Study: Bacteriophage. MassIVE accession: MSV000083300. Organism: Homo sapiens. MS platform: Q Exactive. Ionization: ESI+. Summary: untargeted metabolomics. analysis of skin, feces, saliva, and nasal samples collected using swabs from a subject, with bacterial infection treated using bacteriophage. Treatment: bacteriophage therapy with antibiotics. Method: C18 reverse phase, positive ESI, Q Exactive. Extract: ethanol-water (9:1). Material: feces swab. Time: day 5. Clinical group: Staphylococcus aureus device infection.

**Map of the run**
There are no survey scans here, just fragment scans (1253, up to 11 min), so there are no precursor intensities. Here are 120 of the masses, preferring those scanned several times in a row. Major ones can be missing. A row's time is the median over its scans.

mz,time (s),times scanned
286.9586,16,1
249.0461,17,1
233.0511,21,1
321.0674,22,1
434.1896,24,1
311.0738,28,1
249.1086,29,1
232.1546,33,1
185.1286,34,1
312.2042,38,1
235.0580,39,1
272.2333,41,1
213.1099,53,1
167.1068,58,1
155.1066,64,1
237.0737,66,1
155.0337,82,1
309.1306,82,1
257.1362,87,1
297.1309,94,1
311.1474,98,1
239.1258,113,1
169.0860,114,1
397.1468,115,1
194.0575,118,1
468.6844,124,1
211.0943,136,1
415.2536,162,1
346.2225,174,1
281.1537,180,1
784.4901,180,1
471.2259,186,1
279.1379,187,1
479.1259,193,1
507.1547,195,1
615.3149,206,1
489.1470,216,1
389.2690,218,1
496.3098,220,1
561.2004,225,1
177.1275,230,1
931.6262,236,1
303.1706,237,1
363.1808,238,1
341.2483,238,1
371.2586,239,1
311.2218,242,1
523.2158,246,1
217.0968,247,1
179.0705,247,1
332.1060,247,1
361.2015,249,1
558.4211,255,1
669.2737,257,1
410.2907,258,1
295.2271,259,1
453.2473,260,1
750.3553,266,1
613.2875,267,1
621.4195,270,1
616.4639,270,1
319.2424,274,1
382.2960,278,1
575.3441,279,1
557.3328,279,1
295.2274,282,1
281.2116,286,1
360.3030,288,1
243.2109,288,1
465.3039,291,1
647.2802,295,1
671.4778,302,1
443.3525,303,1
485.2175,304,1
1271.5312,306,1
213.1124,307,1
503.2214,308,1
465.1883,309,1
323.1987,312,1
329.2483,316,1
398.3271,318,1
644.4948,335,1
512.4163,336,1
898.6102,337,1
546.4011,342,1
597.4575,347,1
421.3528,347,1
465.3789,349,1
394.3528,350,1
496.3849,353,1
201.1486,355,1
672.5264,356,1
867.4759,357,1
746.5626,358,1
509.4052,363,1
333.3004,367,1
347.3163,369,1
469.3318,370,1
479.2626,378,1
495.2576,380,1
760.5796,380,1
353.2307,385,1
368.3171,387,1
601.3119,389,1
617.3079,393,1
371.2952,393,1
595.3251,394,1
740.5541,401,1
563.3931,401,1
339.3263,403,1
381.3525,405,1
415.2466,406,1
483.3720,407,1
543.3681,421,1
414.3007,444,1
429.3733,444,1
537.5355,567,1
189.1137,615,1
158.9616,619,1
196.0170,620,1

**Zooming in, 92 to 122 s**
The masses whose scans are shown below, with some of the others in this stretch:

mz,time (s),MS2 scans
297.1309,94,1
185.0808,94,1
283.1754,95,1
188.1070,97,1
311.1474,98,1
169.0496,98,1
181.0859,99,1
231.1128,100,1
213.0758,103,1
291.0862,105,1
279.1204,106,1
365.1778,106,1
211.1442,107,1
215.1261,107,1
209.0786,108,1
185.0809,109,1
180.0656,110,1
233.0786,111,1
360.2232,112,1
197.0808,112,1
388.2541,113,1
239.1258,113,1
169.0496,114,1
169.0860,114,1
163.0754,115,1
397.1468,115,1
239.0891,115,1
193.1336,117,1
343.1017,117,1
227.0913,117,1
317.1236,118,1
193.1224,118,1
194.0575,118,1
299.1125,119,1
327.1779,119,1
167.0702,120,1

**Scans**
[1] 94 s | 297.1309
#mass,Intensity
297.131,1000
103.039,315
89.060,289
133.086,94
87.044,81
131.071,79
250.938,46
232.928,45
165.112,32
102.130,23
Tentative composition C13H22NaO6+. This ion alone may not settle the call.
Assigned peaks: 87.044: C4H7O2+ | 89.060: C4H9O2+ | 103.039: C4H7O3+ | 131.071: C6H11O3+ | 133.086: C6H13O3+ | 165.112: C7H17O4+ | 297.131: C13H22NaO6+ (precursor)

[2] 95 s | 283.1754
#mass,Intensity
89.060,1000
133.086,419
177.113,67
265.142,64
Likely Hexaethylene glycol, OCCOCCOCCOCCOCCOCCO (C12H26O7, [M+H]+).
Ranked candidates for C12H26O7 [M+H]+: Hexaethylene glycol, OCCOCCOCCOCCOCCOCCO: 82% | other: 18%
Assigned peaks: 89.060: C4H9O2+ from *CCOCCO | 133.086: C6H13O3+ from *CCOCCOCCO | 177.113: C8H17O4+ from *CCOCCOCCOCCO

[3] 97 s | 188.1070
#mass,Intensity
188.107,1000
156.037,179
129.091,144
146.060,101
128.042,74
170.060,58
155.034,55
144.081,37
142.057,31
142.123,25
Tentative composition C12H14NO+. This spectrum alone may not be enough to confirm it.

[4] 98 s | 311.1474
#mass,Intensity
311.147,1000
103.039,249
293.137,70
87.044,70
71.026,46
Tentative composition C14H24NaO6+. A better scan would help confirm this.
Assigned peaks: 87.044: C4H7O2+ | 103.039: C4H7O3+ | 293.137: C14H22NaO5+ (H2O lost) | 311.147: C14H24NaO6+ (precursor)

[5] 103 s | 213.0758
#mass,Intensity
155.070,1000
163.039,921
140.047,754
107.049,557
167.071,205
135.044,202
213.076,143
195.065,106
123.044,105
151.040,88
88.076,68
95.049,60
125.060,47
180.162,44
Likely Danielone, COc1cc(C(=O)CO)cc(OC)c1O (C10H12O5, [M+H]+).
Ranked candidates for C10H12O5 [M+H]+: Danielone, COc1cc(C(=O)CO)cc(OC)c1O: 75% | other: 25%
Assigned peaks: 95.049: C6H7O+ | 107.049: C7H7O+ | 123.044: C7H7O2+ (C3H6O3 lost) | 125.060: C7H9O2+ (C3H4O3 lost) | 135.044: C8H7O2+ methylenedioxybenzyl or methoxybenzoyl | 140.047: C7H8O3+• | 151.040: C8H7O3+ (C2H6O2 lost) | 155.070: C8H11O3+ from *c1cc(OC)c(O)c(OC)c1 | 163.039: C9H7O3+ | 167.071: C9H11O3+ (CH2O2 lost) | 195.065: C10H11O4+ (H2O lost) | 213.076: C10H13O5+ (precursor)

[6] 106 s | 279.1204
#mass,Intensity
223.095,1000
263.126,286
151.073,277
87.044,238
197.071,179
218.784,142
Tentative composition C13H20NaO5+. A better scan would help confirm this.
Assigned peaks: 87.044: C4H7O2+ | 151.073: C7H12NaO2+ | 223.095: C10H16NaO4+ (C3H4O lost)

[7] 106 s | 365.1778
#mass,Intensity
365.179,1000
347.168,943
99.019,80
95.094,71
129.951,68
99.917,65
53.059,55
Mass differences fit H2O to 347.168. Small ions: 99.019 C3H3N2O2+.

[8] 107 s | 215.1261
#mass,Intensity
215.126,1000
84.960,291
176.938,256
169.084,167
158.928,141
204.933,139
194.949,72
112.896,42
Likely inorganic or metal-containing ion.

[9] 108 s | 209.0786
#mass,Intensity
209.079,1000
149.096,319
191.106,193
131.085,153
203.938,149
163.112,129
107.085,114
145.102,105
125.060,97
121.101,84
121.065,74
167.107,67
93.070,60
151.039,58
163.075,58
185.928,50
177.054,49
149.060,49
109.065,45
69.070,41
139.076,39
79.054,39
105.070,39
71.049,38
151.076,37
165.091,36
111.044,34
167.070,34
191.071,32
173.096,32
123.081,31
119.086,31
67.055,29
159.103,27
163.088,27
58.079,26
Likely inorganic or metal-containing ion. A better scan would help confirm this.

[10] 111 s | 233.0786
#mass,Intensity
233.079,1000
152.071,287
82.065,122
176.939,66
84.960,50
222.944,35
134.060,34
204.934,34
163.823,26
Likely inorganic or metal-containing ion. A better scan would help confirm this.

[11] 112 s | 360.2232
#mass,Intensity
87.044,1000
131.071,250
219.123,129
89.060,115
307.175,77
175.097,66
Tentative composition C14H34NO9+. This ion alone may not settle the call.
Assigned peaks: 87.044: C4H7O2+ | 89.060: C4H9O2+ | 131.071: C6H11O3+ | 175.097: C8H15O4+ | 307.175: C14H27O7+ (2 H2O + NH3 lost)

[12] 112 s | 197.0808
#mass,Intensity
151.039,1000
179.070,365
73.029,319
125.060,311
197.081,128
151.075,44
[M+H]+ of C10H12O4; best candidate, uncertain: beta-Hydroxypropiovanillone, COc1cc(C(=O)CCO)ccc1O.
Ranked candidates for C10H12O4 [M+H]+: beta-Hydroxypropiovanillone, COc1cc(C(=O)CCO)ccc1O: 57% | 3-hydroxy-1-(3-hydroxy-4-methoxyphenyl)propan-1-one, COc1ccc(C(=O)CCO)cc1O: 3% | other: 40%
Assigned peaks: 73.029: C3H5O2+ | 125.060: C7H9O2+ (C3H4O2 lost) | 151.039: C8H7O3+ (C2H6O lost) | 151.075: C9H11O2+ (CH2O2 lost) | 179.070: C10H11O3+ (H2O lost) | 197.081: C10H13O4+ (precursor)

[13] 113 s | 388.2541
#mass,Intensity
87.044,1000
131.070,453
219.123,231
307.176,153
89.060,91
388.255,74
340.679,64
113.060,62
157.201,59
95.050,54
[M+NH4]+ of C16H34O9; best candidate, uncertain: Octaethylene glycol, OCCOCCOCCOCCOCCOCCOCCOCCO.
Ranked candidates for C16H34O9 [M+NH4]+: Octaethylene glycol, OCCOCCOCCOCCOCCOCCOCCOCCO: 65% | other: 35%
Assigned peaks: 87.044: C4H7O2+ | 89.060: C4H9O2+ | 95.050: C6H7O+ | 113.060: C6H9O2+ | 131.070: C6H11O3+ | 307.176: C14H27O7+ | 388.255: C16H38NO9+ (precursor)

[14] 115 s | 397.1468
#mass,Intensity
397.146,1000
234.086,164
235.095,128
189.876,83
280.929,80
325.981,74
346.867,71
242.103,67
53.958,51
Tentative composition C17H26NaO9+.

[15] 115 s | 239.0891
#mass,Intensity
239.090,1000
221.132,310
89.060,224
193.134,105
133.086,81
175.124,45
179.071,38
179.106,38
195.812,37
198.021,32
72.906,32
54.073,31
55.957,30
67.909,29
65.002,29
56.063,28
Composition C10H16NaO5+; not identified further. A better scan would help confirm this.

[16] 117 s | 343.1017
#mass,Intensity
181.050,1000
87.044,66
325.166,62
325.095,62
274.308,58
[M+H-H2O]+ of C15H20O10; a weak lead is COc1cc(C(=O)OCC2OC(O)C(O)C(O)C2O)cc(OC)c1O or something close to it. A better scan would help confirm this.
Assigned peaks: 87.044: C4H7O2+ | 181.050: C9H9O4+

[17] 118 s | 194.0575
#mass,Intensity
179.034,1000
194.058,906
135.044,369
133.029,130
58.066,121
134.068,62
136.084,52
Reads as calcium adduct ion (CaC4H14N2O4+).

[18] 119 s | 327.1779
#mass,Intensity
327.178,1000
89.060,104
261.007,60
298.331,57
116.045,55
Composition C15H28NaO6+; not identified further. A better scan would help confirm this.

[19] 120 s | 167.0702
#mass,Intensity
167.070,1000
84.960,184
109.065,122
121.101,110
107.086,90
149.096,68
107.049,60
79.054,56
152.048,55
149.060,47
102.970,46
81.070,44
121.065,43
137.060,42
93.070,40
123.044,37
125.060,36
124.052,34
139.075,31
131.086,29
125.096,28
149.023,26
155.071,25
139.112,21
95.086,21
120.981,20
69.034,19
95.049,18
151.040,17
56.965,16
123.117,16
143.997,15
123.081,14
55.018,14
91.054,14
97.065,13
Ion C9H11O3+, likely [M+H]+ of C9H10O3; structure open.
Assigned peaks: 55.018: C3H3O+ | 69.034: C4H5O+ (C5H6O2 lost) | 79.054: C6H7+ (C3H4O3 lost) | 81.070: C6H9+ (C3H2O3 lost) | 91.054: C7H7+ (C2H4O3 lost) | 93.070: C7H9+ (C2H2O3 lost) | 95.049: C6H7O+ (C3H4O2 lost) | 95.086: C7H11+ (C2O3 lost) | 97.065: C6H9O+ (C3H2O2 lost) | 107.049: C7H7O+ (C2H4O2 lost) | 109.065: C7H9O+ (C2H2O2 lost) | 121.065: C8H9O+ (CH2O2 lost) | 123.044: C7H7O2+ (C2H4O lost) | 123.081: C8H11O+ (CO2 lost) | 124.052: C7H8O2+• | 125.060: C7H9O2+ (C2H2O lost) | 137.060: C8H9O2+ (CH2O lost) | 139.075: C8H11O2+ (CO lost) | 149.060: C9H9O2+ (H2O lost) | 151.040: C8H7O3+ (CH4 lost) | 152.048: C8H8O3+• | 167.070: C9H11O3+ (precursor)

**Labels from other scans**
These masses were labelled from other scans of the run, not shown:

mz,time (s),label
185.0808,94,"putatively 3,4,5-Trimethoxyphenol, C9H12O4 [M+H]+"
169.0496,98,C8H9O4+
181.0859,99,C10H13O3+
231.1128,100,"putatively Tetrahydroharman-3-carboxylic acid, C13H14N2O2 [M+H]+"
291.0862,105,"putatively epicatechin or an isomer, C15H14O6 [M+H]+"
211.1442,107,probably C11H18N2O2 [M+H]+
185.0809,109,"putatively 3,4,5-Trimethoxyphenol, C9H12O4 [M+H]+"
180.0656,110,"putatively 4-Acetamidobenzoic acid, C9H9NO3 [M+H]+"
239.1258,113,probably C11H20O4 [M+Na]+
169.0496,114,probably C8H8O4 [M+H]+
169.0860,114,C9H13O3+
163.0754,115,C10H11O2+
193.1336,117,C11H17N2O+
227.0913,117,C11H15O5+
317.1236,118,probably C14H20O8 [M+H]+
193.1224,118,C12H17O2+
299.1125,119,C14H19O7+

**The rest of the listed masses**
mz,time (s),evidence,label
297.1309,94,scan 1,tentatively C13H22NaO6+
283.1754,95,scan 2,"likely Hexaethylene glycol, C12H26O7 [M+H]+, usually a lab contaminant"
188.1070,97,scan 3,tentatively C12H14NO+
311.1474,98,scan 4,tentatively C14H24NaO6+
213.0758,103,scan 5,"likely Danielone, C10H12O5 [M+H]+"
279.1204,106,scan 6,tentatively C13H20NaO5+
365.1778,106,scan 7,unassigned
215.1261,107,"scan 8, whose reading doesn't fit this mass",unassigned
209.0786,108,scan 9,probably an inorganic or metal-containing ion
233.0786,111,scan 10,probably an inorganic or metal-containing ion
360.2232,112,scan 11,"tentatively C14H34NO9+, in a PEG-type series, so probably a contaminant"
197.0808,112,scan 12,"tentatively beta-Hydroxypropiovanillone, C10H12O4 [M+H]+"
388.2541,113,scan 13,"tentatively Octaethylene glycol, C16H34O9 [M+NH4]+, usually a lab contaminant"
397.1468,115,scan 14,tentatively C17H26NaO9+
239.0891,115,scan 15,probably C10H16NaO5+
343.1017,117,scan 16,"tentatively COc1cc(C(=O)OCC2OC(O)C(O)C(O)C2O)cc(OC)c1O or an isomer, C15H20O10 [M+H-H2O]+"
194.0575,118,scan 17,probably a calcium adduct ion
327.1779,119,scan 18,probably C15H28NaO6+
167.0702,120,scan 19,probably C9H10O3 [M+H]+